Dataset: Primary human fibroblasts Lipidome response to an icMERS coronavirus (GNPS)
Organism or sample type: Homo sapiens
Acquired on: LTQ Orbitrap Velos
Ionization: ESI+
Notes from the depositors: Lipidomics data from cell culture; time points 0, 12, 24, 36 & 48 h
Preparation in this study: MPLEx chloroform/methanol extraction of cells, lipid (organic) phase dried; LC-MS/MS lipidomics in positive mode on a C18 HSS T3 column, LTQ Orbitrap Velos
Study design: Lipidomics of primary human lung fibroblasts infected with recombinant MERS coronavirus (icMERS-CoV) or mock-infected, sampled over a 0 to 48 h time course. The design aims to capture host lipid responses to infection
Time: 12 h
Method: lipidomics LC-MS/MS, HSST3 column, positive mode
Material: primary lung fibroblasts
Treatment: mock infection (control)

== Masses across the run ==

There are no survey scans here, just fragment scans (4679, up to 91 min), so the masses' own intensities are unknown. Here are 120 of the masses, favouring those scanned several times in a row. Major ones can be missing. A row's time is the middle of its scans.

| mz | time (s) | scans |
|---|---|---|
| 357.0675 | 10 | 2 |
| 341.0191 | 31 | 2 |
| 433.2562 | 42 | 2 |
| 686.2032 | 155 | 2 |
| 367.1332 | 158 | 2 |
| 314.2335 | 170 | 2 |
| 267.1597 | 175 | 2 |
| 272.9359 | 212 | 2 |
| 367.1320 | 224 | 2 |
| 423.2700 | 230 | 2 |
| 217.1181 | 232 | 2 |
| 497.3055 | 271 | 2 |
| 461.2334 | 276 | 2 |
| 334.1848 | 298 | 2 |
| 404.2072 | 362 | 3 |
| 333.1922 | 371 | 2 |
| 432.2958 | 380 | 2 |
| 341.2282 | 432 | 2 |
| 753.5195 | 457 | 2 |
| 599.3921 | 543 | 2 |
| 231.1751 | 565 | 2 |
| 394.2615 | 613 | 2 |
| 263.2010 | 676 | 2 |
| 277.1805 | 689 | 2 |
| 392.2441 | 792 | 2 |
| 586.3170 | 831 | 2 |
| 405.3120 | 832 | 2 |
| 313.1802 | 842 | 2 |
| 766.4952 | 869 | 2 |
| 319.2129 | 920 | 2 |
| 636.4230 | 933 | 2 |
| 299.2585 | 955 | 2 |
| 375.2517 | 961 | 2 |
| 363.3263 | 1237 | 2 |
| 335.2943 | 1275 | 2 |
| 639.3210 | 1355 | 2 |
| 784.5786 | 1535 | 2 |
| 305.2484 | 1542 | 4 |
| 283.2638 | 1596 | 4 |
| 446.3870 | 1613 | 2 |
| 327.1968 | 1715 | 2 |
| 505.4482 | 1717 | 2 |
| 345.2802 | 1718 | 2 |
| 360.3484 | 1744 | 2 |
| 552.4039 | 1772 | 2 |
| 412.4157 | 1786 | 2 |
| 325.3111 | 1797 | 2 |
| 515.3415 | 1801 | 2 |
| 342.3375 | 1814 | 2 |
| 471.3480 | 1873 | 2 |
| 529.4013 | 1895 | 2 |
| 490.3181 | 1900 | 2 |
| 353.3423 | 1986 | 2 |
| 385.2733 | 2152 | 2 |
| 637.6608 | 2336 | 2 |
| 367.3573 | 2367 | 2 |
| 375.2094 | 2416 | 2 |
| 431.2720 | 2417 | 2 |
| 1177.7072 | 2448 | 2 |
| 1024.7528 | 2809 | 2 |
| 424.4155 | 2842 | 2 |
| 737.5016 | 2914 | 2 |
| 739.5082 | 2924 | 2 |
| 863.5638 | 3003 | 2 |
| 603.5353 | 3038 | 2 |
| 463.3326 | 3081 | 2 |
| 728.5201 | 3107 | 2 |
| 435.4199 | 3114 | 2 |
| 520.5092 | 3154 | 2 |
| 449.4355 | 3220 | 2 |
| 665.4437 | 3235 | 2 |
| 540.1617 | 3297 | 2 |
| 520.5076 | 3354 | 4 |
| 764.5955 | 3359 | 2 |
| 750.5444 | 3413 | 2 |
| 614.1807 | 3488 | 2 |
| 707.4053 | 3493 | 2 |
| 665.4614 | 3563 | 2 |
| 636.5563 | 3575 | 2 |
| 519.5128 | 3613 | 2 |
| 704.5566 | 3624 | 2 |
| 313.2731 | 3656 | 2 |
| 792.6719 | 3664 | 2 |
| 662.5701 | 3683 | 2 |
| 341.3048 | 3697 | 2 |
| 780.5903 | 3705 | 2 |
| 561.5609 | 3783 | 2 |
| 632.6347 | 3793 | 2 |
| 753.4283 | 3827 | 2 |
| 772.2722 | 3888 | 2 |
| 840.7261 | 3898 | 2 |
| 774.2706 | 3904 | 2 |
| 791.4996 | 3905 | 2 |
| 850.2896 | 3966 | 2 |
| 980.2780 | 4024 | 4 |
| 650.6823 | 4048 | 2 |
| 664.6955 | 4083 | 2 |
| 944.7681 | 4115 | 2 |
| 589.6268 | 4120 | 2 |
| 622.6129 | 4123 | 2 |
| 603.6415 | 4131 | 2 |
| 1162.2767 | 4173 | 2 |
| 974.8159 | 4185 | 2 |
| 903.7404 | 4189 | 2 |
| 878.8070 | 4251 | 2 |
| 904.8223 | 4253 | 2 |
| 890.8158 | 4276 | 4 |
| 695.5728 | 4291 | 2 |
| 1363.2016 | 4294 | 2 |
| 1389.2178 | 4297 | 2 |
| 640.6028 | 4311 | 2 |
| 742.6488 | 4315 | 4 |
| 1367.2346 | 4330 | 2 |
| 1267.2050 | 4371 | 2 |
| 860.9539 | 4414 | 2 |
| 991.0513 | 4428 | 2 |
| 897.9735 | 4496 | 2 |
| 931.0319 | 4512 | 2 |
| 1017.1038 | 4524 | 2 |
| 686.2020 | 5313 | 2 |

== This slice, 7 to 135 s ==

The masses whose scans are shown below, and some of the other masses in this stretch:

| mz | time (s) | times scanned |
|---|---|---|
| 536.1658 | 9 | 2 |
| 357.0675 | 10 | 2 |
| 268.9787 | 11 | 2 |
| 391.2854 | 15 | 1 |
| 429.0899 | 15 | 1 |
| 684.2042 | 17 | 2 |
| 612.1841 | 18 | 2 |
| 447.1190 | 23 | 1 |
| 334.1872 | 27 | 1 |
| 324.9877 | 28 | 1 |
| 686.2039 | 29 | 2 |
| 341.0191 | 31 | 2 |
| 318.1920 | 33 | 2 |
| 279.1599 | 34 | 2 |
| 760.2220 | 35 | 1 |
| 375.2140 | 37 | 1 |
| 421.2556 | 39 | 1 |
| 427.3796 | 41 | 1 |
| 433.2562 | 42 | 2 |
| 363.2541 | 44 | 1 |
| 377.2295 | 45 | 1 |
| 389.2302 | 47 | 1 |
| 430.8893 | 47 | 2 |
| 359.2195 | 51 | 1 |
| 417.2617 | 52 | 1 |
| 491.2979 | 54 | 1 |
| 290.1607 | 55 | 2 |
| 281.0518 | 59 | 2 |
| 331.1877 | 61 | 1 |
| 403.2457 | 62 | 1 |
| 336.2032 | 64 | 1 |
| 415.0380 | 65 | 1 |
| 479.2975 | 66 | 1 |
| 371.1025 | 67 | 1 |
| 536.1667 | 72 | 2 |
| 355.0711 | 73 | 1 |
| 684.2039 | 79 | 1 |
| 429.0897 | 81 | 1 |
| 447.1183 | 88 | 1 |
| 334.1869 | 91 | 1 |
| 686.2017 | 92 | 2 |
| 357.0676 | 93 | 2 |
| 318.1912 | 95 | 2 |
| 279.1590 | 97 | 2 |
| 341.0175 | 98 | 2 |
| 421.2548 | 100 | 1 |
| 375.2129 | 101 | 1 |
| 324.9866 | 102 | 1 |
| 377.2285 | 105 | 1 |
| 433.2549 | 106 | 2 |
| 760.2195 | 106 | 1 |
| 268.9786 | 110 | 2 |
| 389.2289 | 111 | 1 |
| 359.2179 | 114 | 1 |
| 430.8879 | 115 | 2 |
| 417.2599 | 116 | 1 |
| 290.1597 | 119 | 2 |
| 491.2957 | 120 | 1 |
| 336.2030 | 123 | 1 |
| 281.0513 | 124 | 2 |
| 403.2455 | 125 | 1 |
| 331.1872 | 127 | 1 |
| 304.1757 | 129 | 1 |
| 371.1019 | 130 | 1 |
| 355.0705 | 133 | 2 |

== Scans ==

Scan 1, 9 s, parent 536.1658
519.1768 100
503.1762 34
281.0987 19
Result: Reads as siloxane background ion. A better scan would help confirm this.

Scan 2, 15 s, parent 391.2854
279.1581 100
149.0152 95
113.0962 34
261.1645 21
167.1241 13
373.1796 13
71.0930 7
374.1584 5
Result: Best ion formula, uncertain: C24H39O4+. Some main peaks are unassigned, so the spectrum may be mixed.

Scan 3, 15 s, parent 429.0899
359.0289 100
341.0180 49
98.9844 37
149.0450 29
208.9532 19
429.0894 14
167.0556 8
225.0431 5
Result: Reads as siloxane background ion.

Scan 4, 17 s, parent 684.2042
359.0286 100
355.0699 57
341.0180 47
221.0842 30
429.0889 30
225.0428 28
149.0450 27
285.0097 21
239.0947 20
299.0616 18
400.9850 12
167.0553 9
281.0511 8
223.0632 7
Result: Reads as siloxane background ion.

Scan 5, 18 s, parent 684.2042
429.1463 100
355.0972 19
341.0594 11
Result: Reads as siloxane background ion. A better scan would help confirm this.

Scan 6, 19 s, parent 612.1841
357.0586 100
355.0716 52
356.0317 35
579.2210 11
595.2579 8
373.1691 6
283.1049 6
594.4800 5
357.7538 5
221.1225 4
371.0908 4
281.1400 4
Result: Reads as siloxane background ion. A better scan would help confirm this.

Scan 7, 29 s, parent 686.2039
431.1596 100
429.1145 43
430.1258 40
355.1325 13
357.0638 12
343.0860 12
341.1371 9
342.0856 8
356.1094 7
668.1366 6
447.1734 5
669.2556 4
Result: Reads as siloxane background ion. A better scan would help confirm this.

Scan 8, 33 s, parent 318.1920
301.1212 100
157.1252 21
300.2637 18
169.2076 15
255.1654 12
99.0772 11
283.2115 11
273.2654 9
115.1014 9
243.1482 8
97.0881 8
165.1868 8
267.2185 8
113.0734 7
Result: Ion formula C15H28NO6+; adduct and structure open. A better scan would help confirm this. Some main peaks are unassigned, so the spectrum may be mixed.

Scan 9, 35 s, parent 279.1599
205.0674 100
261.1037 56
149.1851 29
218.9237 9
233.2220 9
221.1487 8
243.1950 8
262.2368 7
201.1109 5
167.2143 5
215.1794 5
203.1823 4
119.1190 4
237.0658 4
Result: Ion formula C16H23O4+; adduct and structure open. A better scan would help confirm this. Some main peaks are unassigned, so the spectrum may be mixed.

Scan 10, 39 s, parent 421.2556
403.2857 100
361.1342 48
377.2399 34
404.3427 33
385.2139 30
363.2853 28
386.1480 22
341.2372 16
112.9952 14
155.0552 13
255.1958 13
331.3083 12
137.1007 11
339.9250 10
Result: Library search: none. Formula: undetermined.

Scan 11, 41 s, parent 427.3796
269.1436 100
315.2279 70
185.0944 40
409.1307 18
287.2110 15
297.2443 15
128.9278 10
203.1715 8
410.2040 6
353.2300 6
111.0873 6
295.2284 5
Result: Best ion formula, uncertain: C26H51O4+. A better scan would help confirm this. Some main peaks are unassigned, so the spectrum may be mixed.

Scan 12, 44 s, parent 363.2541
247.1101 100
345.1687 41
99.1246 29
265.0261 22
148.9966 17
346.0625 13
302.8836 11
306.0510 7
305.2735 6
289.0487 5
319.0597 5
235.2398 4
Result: Best ion formula, uncertain: C22H35O4+. A better scan would help confirm this. Some main peaks are unassigned, so the spectrum may be mixed.

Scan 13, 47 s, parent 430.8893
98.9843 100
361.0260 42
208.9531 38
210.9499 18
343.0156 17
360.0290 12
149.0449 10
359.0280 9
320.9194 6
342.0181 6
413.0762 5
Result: Reads as inorganic or metal-containing ion.

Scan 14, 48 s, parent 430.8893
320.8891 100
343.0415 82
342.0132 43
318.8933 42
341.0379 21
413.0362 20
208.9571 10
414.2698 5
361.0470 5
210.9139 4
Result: Reads as inorganic or metal-containing ion. A better scan would help confirm this.

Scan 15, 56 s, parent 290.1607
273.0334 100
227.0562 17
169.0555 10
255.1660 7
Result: Ion formula C13H24NO6+; adduct and structure open. A better scan would help confirm this. Some main peaks are unassigned, so the spectrum may be mixed.

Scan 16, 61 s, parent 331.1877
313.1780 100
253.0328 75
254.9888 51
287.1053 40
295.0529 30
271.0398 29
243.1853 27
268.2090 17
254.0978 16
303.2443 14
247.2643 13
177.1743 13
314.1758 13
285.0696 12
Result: Best ion formula, uncertain: C18H28NaO4+. Some main peaks are unassigned, so the spectrum may be mixed.

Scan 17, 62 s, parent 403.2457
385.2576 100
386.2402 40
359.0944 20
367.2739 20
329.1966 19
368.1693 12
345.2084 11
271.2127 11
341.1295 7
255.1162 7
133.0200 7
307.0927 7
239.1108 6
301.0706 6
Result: Best ion formula, uncertain: C22H36NaO5+. Some main peaks are unassigned, so the spectrum may be mixed.

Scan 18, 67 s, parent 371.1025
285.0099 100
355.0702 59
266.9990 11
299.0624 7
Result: Reads as siloxane background ion. A better scan would help confirm this.

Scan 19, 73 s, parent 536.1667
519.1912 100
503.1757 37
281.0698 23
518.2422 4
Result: Reads as siloxane background ion. A better scan would help confirm this.

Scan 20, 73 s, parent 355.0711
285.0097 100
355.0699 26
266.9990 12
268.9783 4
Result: Reads as siloxane background ion.

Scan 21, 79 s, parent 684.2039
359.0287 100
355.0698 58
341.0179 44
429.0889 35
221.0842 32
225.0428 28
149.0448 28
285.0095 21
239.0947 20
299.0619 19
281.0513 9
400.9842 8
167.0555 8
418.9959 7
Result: Reads as siloxane background ion.

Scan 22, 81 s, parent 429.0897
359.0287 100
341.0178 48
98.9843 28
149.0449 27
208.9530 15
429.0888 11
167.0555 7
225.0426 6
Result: Reads as siloxane background ion.

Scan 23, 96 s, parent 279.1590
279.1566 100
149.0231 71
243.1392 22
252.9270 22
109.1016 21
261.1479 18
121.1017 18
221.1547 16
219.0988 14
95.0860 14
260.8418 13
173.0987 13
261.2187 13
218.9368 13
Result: Ion C16H23O4+, likely [M+H]+ of C16H22O4; structure open.

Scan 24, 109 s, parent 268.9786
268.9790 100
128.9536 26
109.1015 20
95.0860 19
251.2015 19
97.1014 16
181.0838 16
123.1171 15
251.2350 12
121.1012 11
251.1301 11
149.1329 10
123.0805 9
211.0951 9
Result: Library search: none. Formula: undetermined.

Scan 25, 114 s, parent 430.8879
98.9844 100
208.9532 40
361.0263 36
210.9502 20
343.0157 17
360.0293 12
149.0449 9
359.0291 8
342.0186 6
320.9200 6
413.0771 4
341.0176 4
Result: Reads as inorganic or metal-containing ion.

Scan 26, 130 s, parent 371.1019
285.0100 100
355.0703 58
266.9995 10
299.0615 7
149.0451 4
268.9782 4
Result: Reads as siloxane background ion. A better scan would help confirm this.

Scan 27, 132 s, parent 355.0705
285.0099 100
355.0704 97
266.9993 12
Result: Reads as siloxane background ion.

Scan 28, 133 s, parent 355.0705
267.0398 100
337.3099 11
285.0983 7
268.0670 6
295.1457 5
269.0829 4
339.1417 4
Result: Reads as siloxane background ion. A better scan would help confirm this.

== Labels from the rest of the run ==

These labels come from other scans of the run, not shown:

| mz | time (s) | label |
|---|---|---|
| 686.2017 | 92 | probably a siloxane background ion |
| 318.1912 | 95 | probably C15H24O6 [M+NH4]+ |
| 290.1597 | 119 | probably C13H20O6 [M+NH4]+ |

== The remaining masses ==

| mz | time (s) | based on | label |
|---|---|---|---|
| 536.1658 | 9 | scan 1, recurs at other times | probably a siloxane background ion (perhaps background, or a peak's tail) |
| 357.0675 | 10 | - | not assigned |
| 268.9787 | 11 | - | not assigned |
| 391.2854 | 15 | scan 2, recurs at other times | tentatively C24H39O4+ (the spectrum may be mixed) (perhaps background, or a peak's tail) |
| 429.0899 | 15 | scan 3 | probably a siloxane background ion |
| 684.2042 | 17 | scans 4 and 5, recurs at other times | probably a siloxane background ion (perhaps background, or a peak's tail) |
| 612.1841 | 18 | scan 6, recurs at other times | probably a siloxane background ion (perhaps background, or a peak's tail) |
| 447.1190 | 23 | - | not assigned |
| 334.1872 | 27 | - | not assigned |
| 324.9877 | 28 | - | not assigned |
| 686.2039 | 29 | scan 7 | probably a siloxane background ion |
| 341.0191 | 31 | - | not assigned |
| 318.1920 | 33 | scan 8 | probably C15H28NO6+ (the spectrum may be mixed) |
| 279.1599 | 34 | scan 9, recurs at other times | probably C16H23O4+ (the spectrum may be mixed) (perhaps background, or a peak's tail) |
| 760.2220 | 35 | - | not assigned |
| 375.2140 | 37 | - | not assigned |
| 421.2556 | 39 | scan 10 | not assigned |
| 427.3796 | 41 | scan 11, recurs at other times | tentatively C26H51O4+ (the spectrum may be mixed) (perhaps background, or a peak's tail) |
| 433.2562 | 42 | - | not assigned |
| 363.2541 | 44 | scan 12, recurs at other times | tentatively C22H35O4+ (the spectrum may be mixed) (perhaps background, or a peak's tail) |
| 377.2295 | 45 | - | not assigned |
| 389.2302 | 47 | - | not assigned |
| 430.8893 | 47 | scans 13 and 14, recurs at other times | probably an inorganic or metal-containing ion (perhaps background, or a peak's tail) |
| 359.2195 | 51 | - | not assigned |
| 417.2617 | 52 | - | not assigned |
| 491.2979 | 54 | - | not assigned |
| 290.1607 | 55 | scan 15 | probably C13H24NO6+ (the spectrum may be mixed) |
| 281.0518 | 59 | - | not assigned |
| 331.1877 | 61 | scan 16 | tentatively C18H28NaO4+ (the spectrum may be mixed) |
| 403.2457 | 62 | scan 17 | tentatively C22H36NaO5+ (the spectrum may be mixed) |
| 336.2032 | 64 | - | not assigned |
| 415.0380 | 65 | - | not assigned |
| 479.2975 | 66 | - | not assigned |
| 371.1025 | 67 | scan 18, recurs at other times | probably a siloxane background ion (perhaps background, or a peak's tail) |
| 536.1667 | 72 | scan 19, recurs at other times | probably a siloxane background ion (perhaps background, or a peak's tail) |
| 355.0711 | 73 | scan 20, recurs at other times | probably a siloxane background ion (perhaps background, or a peak's tail) |
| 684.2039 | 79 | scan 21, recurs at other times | probably a siloxane background ion (perhaps background, or a peak's tail) |
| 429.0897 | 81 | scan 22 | probably a siloxane background ion |
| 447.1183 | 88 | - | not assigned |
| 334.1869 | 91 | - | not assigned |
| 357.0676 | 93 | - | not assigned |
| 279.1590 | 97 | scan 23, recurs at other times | probably C16H22O4 [M+H]+ (perhaps background, or a peak's tail) |
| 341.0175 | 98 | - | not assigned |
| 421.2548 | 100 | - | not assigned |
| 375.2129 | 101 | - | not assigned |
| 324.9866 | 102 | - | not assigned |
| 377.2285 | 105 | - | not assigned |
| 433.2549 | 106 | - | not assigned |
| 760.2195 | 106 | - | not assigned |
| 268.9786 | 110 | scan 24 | not assigned |
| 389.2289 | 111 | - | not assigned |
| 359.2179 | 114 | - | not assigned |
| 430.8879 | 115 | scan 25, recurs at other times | probably an inorganic or metal-containing ion (perhaps background, or a peak's tail) |
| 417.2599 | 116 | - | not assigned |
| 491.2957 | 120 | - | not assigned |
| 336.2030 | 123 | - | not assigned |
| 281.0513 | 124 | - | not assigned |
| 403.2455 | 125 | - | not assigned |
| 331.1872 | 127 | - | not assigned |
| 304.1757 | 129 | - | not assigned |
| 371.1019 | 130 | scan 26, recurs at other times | probably a siloxane background ion (perhaps background, or a peak's tail) |
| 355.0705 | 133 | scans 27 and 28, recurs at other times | probably a siloxane background ion (perhaps background, or a peak's tail) |